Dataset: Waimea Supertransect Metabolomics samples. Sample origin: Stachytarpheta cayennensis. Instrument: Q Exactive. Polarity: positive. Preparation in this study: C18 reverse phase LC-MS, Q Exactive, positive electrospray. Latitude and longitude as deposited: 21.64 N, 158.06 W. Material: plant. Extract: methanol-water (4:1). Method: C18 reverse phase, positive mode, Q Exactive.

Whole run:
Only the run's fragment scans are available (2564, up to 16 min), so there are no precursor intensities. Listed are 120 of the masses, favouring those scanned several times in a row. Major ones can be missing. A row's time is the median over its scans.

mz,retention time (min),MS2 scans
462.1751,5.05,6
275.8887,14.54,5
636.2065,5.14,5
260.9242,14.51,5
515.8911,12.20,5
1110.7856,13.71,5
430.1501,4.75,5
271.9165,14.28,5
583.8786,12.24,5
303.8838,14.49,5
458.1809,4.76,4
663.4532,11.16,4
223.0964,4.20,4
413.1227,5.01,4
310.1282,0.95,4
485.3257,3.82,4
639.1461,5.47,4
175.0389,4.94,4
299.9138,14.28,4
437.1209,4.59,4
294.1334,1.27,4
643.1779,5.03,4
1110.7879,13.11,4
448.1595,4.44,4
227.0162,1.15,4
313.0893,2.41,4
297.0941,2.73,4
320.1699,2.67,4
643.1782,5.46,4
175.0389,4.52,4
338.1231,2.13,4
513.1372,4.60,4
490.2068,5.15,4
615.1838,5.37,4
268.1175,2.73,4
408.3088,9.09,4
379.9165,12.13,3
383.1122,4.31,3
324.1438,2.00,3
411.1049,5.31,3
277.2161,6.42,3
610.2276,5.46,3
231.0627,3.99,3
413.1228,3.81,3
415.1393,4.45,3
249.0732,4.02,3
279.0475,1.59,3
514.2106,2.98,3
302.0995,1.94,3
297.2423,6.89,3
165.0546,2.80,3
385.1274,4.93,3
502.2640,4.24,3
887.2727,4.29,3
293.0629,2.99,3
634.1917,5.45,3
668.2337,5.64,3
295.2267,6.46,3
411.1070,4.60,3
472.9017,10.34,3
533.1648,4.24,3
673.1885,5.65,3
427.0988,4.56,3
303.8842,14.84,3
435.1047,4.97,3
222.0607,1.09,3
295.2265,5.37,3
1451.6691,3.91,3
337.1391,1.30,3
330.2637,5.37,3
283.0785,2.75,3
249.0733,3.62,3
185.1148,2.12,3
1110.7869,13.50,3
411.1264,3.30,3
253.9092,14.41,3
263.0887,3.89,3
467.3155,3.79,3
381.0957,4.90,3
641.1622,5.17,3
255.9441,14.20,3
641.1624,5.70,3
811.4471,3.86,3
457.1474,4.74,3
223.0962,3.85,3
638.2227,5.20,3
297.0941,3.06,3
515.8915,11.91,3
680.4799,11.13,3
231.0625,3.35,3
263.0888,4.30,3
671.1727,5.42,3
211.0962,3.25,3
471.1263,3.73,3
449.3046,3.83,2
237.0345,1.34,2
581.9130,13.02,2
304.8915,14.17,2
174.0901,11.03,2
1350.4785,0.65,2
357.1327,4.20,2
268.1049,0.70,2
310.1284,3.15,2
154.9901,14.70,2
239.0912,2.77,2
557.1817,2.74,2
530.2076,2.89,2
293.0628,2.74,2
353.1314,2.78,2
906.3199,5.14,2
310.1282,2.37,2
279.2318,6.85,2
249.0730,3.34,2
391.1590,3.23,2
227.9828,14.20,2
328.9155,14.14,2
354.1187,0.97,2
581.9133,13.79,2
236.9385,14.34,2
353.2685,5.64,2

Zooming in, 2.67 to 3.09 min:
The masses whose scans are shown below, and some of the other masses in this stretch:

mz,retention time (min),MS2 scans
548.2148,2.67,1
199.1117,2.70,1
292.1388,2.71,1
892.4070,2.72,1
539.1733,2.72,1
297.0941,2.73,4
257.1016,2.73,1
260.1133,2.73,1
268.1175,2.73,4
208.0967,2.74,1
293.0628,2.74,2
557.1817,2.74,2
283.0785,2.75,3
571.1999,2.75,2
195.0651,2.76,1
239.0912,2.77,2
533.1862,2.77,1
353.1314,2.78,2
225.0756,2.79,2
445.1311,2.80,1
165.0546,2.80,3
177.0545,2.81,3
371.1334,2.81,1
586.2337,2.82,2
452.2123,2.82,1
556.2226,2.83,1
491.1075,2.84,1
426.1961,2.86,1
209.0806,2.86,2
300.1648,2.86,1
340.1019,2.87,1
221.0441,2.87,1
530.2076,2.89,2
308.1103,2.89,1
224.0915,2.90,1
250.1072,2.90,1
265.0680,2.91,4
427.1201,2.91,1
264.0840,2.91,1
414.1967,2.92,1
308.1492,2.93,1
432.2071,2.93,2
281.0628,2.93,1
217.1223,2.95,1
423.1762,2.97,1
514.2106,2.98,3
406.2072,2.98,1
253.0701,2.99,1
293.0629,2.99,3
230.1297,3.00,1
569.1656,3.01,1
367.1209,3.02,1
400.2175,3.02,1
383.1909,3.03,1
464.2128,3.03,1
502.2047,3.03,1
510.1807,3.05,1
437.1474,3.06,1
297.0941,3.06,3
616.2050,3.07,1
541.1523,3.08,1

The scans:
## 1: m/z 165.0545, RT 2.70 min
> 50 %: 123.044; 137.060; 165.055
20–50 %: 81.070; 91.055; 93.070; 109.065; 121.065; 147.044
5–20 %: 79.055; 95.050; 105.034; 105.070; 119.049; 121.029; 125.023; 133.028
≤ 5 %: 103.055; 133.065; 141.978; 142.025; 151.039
The ion is C9H9O3+. Possibly formed in the source. Estimated probability 1.00.
Annotated peaks:
- 79.055: C6H7+ (loss of C3H2O3)
- 81.070: C6H9+ (loss of C3O3)
- 91.055: C7H7+ (loss of C2H2O3)
- 93.070: C7H9+ (loss of C2O3)
- 95.050: C6H7O+ (loss of C3H2O2)
- 103.055: C8H7+ (loss of CH2O3)
- 105.034: C7H5O+ (loss of C2H4O2)
- 109.065: C7H9O+ (loss of C2O2)
- 119.049: C8H7O+ (loss of CH2O2)
- 121.029: C7H5O2+ (loss of C2H4O)
- 121.065: C8H9O+ (loss of CO2)
- 123.044: C7H7O2+ (loss of C2H2O)
- 125.023: C6H5O3+ (loss of C3H4)
- 133.028: C8H5O2+ (loss of CH4O)
- 137.060: C8H9O2+ (loss of CO)
- 147.044: C9H7O2+ (loss of H2O)
- 151.039: C8H7O3+ (loss of CH2)
- 165.055: C9H9O3+ precursor

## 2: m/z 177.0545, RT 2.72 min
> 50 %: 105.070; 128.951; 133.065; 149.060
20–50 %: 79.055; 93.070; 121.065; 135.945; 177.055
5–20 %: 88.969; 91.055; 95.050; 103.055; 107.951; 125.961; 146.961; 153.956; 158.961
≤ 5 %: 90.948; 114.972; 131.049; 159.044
The ion is C10H9O3+. Estimated probability 1.00.
Annotated peaks:
- 79.055: C6H7+ (loss of C4H2O3)
- 91.055: C7H7+ (loss of C3H2O3)
- 93.070: C7H9+ (loss of C3O3)
- 95.050: C6H7O+ (loss of C4H2O2)
- 103.055: C8H7+ (loss of C2H2O3)
- 105.070: C8H9+ (loss of C2O3)
- 121.065: C8H9O+ (loss of C2O2)
- 133.065: C9H9O+ (loss of CO2)
- 149.060: C9H9O2+ (loss of CO)
- 177.055: C10H9O3+ precursor

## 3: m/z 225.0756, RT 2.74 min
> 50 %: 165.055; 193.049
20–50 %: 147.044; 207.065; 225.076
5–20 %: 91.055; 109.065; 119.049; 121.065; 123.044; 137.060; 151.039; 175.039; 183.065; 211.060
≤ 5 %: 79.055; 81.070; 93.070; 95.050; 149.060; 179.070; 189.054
The ion is C11H13O5+. Estimated probability 1.00.
Annotated peaks:
- 91.055: C7H7+
- 109.065: C7H9O+
- 119.049: C8H7O+
- 121.065: C8H9O+
- 123.044: C7H7O2+
- 137.060: C8H9O2+ (loss of C3H4O3)
- 147.044: C9H7O2+ (loss of C2H6O3)
- 149.060: C9H9O2+ (loss of C2H4O3)
- 151.039: C8H7O3+ (loss of C3H6O2)
- 165.055: C9H9O3+ (loss of C2H4O2)
- 175.039: C10H7O3+
- 183.065: C9H11O4+ (loss of C2H2O)
- 193.049: C10H9O4+ (loss of CH4O)
- 207.065: C11H11O4+ (loss of H2O)
- 211.060: C10H11O5+ (loss of CH2)
- 225.076: C11H13O5+ precursor

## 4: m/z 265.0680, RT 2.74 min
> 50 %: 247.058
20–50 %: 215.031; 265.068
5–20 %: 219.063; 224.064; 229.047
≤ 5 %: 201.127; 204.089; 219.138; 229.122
Ion formula probably C11H14NaO6+. Estimated probability 0.68.
Annotated peaks:
- 219.063: C10H12NaO4+ (loss of CH2O2)
- 247.058: C11H12NaO5+ (loss of H2O)
- 265.068: C11H14NaO6+ precursor
Chance of each structure for C11H14O6 [M+Na]+:
- COC(=O)C1=COC(O)C2C(CO)=CCC12O (in silico): 11%
- COC(=O)C1=COC(O)=C2C(C)(O)CCC12O: 6%
- COC(=O)C1=COC(O)C2C(C)=CC(O)C12O: 6%
- COC(=O)C1=COC(O)C2C1C=CC2(O)CO: 5%
- not listed: 72%

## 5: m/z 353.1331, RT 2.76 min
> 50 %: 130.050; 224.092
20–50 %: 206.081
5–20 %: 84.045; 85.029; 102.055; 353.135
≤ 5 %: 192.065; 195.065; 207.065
Ion formula probably C16H21N2O7+. This scan alone may not settle the call. Estimated probability 0.73.
Annotated peaks:
- 84.045: C4H6NO+
- 85.029: C4H5O2+
- 102.055: C4H8NO2+
- 130.050: C5H8NO3+
- 192.065: C10H10NO3+
- 206.081: C11H12NO3+
- 207.065: C11H11O4+
- 224.092: C11H14NO4+
- 353.135: C16H21N2O7+ precursor

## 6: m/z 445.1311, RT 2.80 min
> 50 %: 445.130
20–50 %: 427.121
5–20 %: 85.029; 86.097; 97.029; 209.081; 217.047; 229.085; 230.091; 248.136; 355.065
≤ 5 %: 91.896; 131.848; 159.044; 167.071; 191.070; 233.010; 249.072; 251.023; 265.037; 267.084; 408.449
Neutral losses: H2O to 427.121. Small ions: 167.071 C9H11O3+, 97.029 C5H5O2+, 86.097 C5H12N+, 85.029 C4H5O2+. Often a marker: 86.097 (leucine or isoleucine immonium); isomers are possible.

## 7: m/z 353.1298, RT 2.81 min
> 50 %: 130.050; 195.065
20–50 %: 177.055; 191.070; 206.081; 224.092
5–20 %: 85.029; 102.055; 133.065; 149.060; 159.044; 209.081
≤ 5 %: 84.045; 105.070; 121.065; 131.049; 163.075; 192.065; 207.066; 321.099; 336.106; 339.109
Likely calcium adduct ion: CaC16H26N2O2Cl+. This scan alone may not settle the call. Estimated probability 0.69.

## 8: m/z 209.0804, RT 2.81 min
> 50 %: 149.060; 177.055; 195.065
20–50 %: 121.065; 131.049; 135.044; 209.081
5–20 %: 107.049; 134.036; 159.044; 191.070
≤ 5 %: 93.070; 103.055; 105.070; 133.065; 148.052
The ion is C11H13O4+. Possibly formed in the source. Estimated probability 1.00.
Annotated peaks:
- 107.049: C7H7O+
- 121.065: C8H9O+ (loss of C3H4O3)
- 131.049: C9H7O+ (loss of C2H6O3)
- 133.065: C9H9O+ (loss of C2H4O3)
- 135.044: C8H7O2+ (loss of C3H6O2)
- 149.060: C9H9O2+ (loss of C2H4O2)
- 159.044: C10H7O2+
- 177.055: C10H9O3+ (loss of CH4O)
- 191.070: C11H11O3+ (loss of H2O)
- 195.065: C10H11O4+ (loss of CH2)
- 209.081: C11H13O4+ precursor

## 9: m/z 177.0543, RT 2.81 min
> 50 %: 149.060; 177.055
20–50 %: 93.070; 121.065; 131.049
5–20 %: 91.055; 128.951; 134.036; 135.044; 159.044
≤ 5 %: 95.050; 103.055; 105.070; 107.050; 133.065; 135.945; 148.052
The ion is C10H9O3+. Estimated probability 1.00. Class: Benzofurans.
Annotated peaks:
- 91.055: C7H7+ (loss of C3H2O3)
- 93.070: C7H9+ (loss of C3O3)
- 95.050: C6H7O+ (loss of C4H2O2)
- 103.055: C8H7+ (loss of C2H2O3)
- 105.070: C8H9+ (loss of C2O3)
- 107.050: C7H7O+ (loss of C3H2O2)
- 121.065: C8H9O+ (loss of C2O2)
- 131.049: C9H7O+ (loss of CH2O2)
- 135.044: C8H7O2+ (loss of C2H2O)
- 149.060: C9H9O2+ (loss of CO)
- 159.044: C10H7O2+ (loss of H2O)
- 177.055: C10H9O3+ precursor

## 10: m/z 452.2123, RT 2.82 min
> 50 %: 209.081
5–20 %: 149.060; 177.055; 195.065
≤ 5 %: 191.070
Tentatively 7-O-Ethylmorroniside, CCOC1CC2C(C(=O)OC)=COC(OC3OC(CO)C(O)C(O)C3O)C2C(C)O1 or a related isomer (C19H30O11, [M+NH4]+). Estimated probability 0.51. Class: Prenol lipids.
Annotated peaks:
- 149.060: C9H9O2+
- 177.055: C10H9O3+
- 195.065: C10H11O4+
- 209.081: C11H13O4+
Chance of each structure for C19H30O11 [M+NH4]+:
- 7-O-Ethylmorroniside, CCOC1CC2C(C(=O)OC)=COC(OC3OC(CO)C(O)C(O)C3O)C2C(C)O1: 36%
- Secologanin dimethyl acetal, C=CC1C(OC2OC(CO)C(O)C(O)C2O)OC=C(C(=O)OC)C1CC(OC)OC: 4%
- CCOC1CC(C)(O)C2C(OC3OC(CO)C(O)C(O)C3O)OC=C(C(=O)OC)C12 (in silico): 4%
- CCOC1(C)CC(O)C2C(C(=O)OC)=COC(OC3OC(CO)C(O)C(O)C3O)C21 (in silico): 3%
- not listed: 53%

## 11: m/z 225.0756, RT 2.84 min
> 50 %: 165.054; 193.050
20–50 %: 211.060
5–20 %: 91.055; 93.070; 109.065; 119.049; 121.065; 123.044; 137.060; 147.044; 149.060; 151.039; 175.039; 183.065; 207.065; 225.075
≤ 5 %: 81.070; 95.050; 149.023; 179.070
The ion is C11H13O5+. Estimated probability 1.00.
Annotated peaks:
- 91.055: C7H7+
- 93.070: C7H9+
- 109.065: C7H9O+
- 119.049: C8H7O+
- 121.065: C8H9O+
- 123.044: C7H7O2+
- 137.060: C8H9O2+ (loss of C3H4O3)
- 147.044: C9H7O2+ (loss of C2H6O3)
- 149.023: C8H5O3+ (loss of C3H8O2)
- 149.060: C9H9O2+ (loss of C2H4O3)
- 151.039: C8H7O3+ (loss of C3H6O2)
- 165.054: C9H9O3+ (loss of C2H4O2)
- 175.039: C10H7O3+
- 183.065: C9H11O4+ (loss of C2H2O)
- 193.050: C10H9O4+ (loss of CH4O)
- 207.065: C11H11O4+ (loss of H2O)
- 211.060: C10H11O5+ (loss of CH2)
- 225.075: C11H13O5+ precursor

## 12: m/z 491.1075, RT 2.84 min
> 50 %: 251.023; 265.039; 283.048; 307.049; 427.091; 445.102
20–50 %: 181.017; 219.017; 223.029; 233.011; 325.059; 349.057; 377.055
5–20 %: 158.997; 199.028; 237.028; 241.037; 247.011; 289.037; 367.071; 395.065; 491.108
Likely metal adduct ion. Estimated probability 0.52.

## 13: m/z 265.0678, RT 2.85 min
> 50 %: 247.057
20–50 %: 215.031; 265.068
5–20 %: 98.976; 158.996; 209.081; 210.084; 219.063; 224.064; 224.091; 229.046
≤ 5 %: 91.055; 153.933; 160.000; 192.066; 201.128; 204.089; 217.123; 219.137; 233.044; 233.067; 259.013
Ion formula probably C11H14NaO6+. Another ion of the same compound would help confirm this. Estimated probability 0.62.
Annotated peaks:
- 219.063: C10H12NaO4+ (loss of CH2O2)
- 247.057: C11H12NaO5+ (loss of H2O)
- 265.068: C11H14NaO6+ precursor

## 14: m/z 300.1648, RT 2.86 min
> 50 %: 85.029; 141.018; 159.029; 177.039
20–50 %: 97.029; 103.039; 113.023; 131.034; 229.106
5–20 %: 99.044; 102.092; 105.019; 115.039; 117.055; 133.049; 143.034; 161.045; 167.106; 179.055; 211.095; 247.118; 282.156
Small ions: 117.055 C5H9O3+, 115.039 C5H7O3+, 113.023 C5H5O3+, 103.039 C4H7O3+, 102.092 C5H12NO+, 99.044 C5H7O2+, 97.029 C5H5O2+, 85.029 C4H5O2+.

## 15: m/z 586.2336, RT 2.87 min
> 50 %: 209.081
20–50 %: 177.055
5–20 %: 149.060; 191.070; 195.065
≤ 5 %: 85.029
Ion C23H40NO16+, likely [M+NH4]+ of C23H36O16; structure open. Estimated probability 0.99. Class: Prenol lipids.
Annotated peaks:
- 149.060: C9H9O2+
- 177.055: C10H9O3+
- 191.070: C11H11O3+
- 195.065: C10H11O4+
- 209.081: C11H13O4+
Chance of each structure for C23H36O16 [M+NH4]+:
- COC(=O)C1=COC(OC2OC(COC3OC(CO)C(O)C(O)C3O)C(O)C(O)C2O)C2C(C)(O)CCC12O: 12%
- COC(=O)C1=COC(OC2OC(COC3OC(CO)C(O)C(O)C3O)C(O)C(O)C2O)C2C(C)C(O)CC12O: 6%
- not listed: 82%

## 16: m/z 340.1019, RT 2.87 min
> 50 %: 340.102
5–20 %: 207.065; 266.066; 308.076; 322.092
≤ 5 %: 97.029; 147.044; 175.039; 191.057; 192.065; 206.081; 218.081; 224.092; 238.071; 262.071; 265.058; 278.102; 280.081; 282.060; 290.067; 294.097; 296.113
Neutral losses: H2O to 322.092, CH4O to 308.076, CH2O2 to 294.097, C2H4O2 to 280.081. Small ions: 97.029 C5H5O2+.

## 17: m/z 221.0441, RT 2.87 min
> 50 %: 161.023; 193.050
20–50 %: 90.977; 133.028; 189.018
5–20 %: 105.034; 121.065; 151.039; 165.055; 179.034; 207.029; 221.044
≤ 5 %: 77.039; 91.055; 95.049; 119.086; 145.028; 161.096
Level 3: related to the [M+H-H2O]+ ion of IsoFerulic acid, COc1ccc(C=CC(=O)O)cc1O, with +CO2 (+43.9898 Da). 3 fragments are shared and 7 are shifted. Ion formula C11H9O5+. The formula is firmer than the structure.
Annotated peaks:
- 91.055: C7H7+
- 105.034: C7H5O+
- 121.065: C8H9O+ (loss of C3O4)
- 133.028: C8H5O2+ (loss of C3H4O3)
- 145.028: C9H5O2+ (loss of C2H4O3)
- 151.039: C8H7O3+ (loss of C3H2O2)
- 161.023: C9H5O3+ (loss of C2H4O2)
- 165.055: C9H9O3+ (loss of C2O2)
- 179.034: C9H7O4+ (loss of C2H2O)
- 193.050: C10H9O4+ (loss of CO)
- 207.029: C10H7O5+ (loss of CH2)
- 221.044: C11H9O5+ precursor

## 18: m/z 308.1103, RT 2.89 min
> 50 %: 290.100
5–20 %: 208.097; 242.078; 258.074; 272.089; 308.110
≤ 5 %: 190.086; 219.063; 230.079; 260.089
Likely calcium adduct ion: CaC7H23N3O6Na+. Estimated probability 0.51.

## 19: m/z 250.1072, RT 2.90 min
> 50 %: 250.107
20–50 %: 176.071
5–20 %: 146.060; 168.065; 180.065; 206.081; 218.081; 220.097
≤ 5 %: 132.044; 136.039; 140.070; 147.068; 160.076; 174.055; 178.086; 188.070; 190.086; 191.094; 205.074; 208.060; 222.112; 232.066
The ion is C13H16NO4+. Estimated probability 0.99.
Annotated peaks:
- 132.044: C8H6NO+
- 136.039: C7H6NO2+
- 140.070: C7H10NO2+
- 146.060: C9H8NO+
- 160.076: C10H10NO+ (loss of C3H6O3)
- 168.065: C8H10NO3+ (loss of C5H6O)
- 174.055: C10H8NO2+ (loss of C3H8O2)
- 176.071: C10H10NO2+ (loss of C3H6O2)
- 180.065: C9H10NO3+ (loss of C4H6O)
- 188.070: C11H10NO2+ (loss of C2H6O2)
- 190.086: C11H12NO2+ (loss of C2H4O2)
- 191.094: C11H13NO2+•
- 206.081: C11H12NO3+ (loss of C2H4O)
- 208.060: C10H10NO4+ (loss of C3H6)
- 218.081: C12H12NO3+ (loss of CH4O)
- 220.097: C12H14NO3+ (loss of CH2O)
- 222.112: C12H16NO3+ (loss of CO)
- 250.107: C13H16NO4+ precursor

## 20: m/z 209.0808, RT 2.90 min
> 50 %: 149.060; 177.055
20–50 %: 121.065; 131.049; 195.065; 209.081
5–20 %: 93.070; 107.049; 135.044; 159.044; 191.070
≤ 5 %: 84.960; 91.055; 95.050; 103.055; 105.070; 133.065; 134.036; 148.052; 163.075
The ion is C11H13O4+. Estimated probability 1.00.
Annotated peaks:
- 93.070: C7H9+
- 105.070: C8H9+
- 107.049: C7H7O+
- 121.065: C8H9O+ (loss of C3H4O3)
- 131.049: C9H7O+ (loss of C2H6O3)
- 133.065: C9H9O+ (loss of C2H4O3)
- 135.044: C8H7O2+ (loss of C3H6O2)
- 149.060: C9H9O2+ (loss of C2H4O2)
- 159.044: C10H7O2+
- 177.055: C10H9O3+ (loss of CH4O)
- 191.070: C11H11O3+ (loss of H2O)
- 195.065: C10H11O4+ (loss of CH2)
- 209.081: C11H13O4+ precursor

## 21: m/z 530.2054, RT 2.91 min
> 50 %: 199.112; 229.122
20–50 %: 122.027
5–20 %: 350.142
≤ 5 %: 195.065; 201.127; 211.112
Ion C24H36NO10S+, likely [M+H]+ of C24H35NO10S; structure open. Estimated probability 0.86. Class: Organooxygen compounds.
Annotated peaks:
- 122.027: C3H8NO2S+
- 199.112: C14H15O+
- 229.122: C15H17O2+
- 350.142: C18H24NO4S+

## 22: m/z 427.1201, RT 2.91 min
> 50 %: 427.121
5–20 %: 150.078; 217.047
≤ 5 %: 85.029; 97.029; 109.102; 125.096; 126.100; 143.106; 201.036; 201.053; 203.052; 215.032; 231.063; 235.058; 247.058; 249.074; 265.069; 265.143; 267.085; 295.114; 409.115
Ion C17H24NaO11+, likely [M+Na]+ of C17H24O11; structure open. Estimated probability 0.81.
Annotated peaks:
- 85.029: C4H5O2+
- 97.029: C5H5O2+
- 109.102: C8H13+
- 125.096: C8H13O+
- 143.106: C8H15O2+
- 201.053: C10H10NaO3+
- 203.052: C6H12NaO6+
- 215.032: C10H8NaO4+
- 217.047: C10H10NaO4+
- 231.063: C11H12NaO4+
- 235.058: C10H12NaO5+
- 247.058: C11H12NaO5+
- 249.074: C11H14NaO5+
- 265.069: C11H14NaO6+
- 265.143: C15H21O4+
- 267.085: C11H16NaO6+
- 427.121: C17H24NaO11+ precursor

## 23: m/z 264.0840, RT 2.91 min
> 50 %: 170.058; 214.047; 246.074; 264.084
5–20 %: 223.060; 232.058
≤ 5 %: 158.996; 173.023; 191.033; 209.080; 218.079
Ion C11H15NNaO5+, likely [M+Na]+ of C11H15NO5; structure open. Estimated probability 0.86.
Annotated peaks:
- 170.058: C9H9NNaO+ (loss of C2H6O4)
- 223.060: C11H11O5+
- 232.058: C10H11NNaO4+ (loss of CH4O)
- 246.074: C11H13NNaO4+ (loss of H2O)
- 264.084: C11H15NNaO5+ precursor

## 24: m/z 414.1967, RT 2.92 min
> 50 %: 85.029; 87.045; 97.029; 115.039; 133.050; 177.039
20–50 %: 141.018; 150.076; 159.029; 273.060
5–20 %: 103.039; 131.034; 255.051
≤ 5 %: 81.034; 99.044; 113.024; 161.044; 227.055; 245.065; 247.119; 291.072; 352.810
The ion is C16H32NO11+. Estimated probability 1.00.
Annotated peaks:
- 85.029: C4H5O2+
- 87.045: C4H7O2+
- 97.029: C5H5O2+
- 103.039: C4H7O3+
- 113.024: C5H5O3+
- 115.039: C5H7O3+
- 131.034: C5H7O4+
- 133.050: C5H9O4+
- 141.018: C6H5O4+
- 150.076: C5H12NO4+
- 159.029: C6H7O5+
- 177.039: C6H9O6+
- 227.055: C10H11O6+

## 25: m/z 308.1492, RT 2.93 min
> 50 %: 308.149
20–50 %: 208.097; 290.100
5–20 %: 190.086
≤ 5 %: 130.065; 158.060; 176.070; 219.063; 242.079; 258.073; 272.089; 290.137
Ion formula probably C16H22NO5+. Estimated probability 0.50.
Annotated peaks:
- 158.060: C10H8NO+
- 190.086: C11H12NO2+
- 208.097: C11H14NO3+
- 308.149: C16H22NO5+ precursor
Chance of each structure for C16H21NO5 [M+H]+:
- CC=C(C)C(=O)OCC1=CCC2C(C(=O)OC)=CNC(O)C12 (in silico): 10%
- not listed: 90%

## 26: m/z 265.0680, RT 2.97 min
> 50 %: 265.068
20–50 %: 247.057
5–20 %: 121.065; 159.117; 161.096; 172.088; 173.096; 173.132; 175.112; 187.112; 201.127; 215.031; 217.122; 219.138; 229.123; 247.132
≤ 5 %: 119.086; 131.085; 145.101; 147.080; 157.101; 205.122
The ion is C11H14NaO6+. This scan alone may not settle the call.

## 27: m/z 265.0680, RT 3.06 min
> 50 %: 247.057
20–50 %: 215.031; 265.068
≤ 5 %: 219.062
Ion formula probably C11H14NaO6+. Estimated probability 0.68.
Annotated peaks:
- 247.057: C11H12NaO5+ (loss of H2O)
- 265.068: C11H14NaO6+ precursor
Chance of each structure for C11H14O6 [M+Na]+:
- COC(=O)C1=COC(O)C2C(CO)=CCC12O (in silico): 11%
- COC(=O)C1=COC(O)=C2C(C)(O)CCC12O: 6%
- COC(=O)C1=COC(O)C2C(C)=CC(O)C12O: 6%
- COC(=O)C1=COC(O)C2C1C=CC2(O)CO: 5%
- not listed: 72%

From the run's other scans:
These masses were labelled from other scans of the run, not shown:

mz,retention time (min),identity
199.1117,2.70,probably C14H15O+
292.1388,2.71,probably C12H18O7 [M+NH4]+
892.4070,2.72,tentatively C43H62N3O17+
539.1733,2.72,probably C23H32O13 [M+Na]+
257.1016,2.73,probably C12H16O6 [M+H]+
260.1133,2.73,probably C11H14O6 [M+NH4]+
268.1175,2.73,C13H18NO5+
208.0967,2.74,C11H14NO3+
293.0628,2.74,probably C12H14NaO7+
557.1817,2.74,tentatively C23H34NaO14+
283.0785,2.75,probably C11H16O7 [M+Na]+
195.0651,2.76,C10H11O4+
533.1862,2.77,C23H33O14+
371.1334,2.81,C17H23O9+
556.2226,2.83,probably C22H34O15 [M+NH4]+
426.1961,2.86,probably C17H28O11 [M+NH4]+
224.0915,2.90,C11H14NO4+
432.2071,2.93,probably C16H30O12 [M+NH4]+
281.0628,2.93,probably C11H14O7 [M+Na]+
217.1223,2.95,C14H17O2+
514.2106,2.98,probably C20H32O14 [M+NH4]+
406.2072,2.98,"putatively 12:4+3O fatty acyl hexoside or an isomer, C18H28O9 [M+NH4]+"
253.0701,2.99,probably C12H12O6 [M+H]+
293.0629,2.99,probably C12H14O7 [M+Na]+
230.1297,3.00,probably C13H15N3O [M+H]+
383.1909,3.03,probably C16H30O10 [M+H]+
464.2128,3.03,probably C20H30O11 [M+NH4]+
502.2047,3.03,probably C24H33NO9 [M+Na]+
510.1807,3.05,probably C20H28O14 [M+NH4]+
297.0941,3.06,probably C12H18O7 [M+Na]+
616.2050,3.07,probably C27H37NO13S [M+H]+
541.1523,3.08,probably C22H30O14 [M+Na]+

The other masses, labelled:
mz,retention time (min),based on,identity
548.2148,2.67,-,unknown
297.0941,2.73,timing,probably [M+Na]+ of the molecule that gives 292.1388 (C12H18O7)
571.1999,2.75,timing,probably [2M+Na]+ of the molecule that gives 292.1388 (C12H18O7)
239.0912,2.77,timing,probably [M+H-H2O]+ of the molecule that gives 257.1016 (C12H16O6)
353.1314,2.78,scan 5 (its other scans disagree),tentatively C16H21N2O7+
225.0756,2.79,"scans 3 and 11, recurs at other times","C11H13O5+ (perhaps background, or a peak's tail)"
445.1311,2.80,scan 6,unknown
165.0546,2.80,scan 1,C9H9O3+
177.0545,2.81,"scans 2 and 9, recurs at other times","C10H9O3+ (perhaps background, or a peak's tail)"
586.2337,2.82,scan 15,probably C23H36O16 [M+NH4]+
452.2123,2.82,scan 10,"tentatively 7-O-Ethylmorroniside or an isomer, C19H30O11 [M+NH4]+"
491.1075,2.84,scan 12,probably a metal adduct ion
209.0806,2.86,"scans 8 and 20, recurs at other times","C11H13O4+ (perhaps background, or a peak's tail)"
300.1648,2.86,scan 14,unknown
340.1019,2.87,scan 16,unknown
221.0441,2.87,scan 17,C11H9O5+
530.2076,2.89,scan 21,probably C24H35NO10S [M+H]+
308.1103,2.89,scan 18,probably a calcium adduct ion
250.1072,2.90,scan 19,C13H16NO4+
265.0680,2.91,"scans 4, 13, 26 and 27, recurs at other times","tentatively C11H14NaO6+ (perhaps background, or a peak's tail)"
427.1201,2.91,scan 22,probably C17H24O11 [M+Na]+
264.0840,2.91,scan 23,probably C11H15NO5 [M+Na]+
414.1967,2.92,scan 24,C16H32NO11+
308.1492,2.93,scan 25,tentatively C16H22NO5+
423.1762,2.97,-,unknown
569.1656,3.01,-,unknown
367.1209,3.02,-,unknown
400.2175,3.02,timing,probably [M+NH4]+ of the molecule that gives 383.1909 (C16H30O10)
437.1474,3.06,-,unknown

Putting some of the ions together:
- At 2.71 min, 3 masses probably come from one molecule, C12H18O7: 292.1388 [M+NH4]+, 297.0941 [M+Na]+ and 571.1999 [2M+Na]+.
- At 2.73 min, 2 masses probably come from one molecule, C12H16O6: 257.1016 [M+H]+ and 239.0912 [M+H-H2O]+.
- At 3.03 min, 2 masses probably come from one molecule, C16H30O10: 383.1909 [M+H]+ and 400.2175 [M+NH4]+.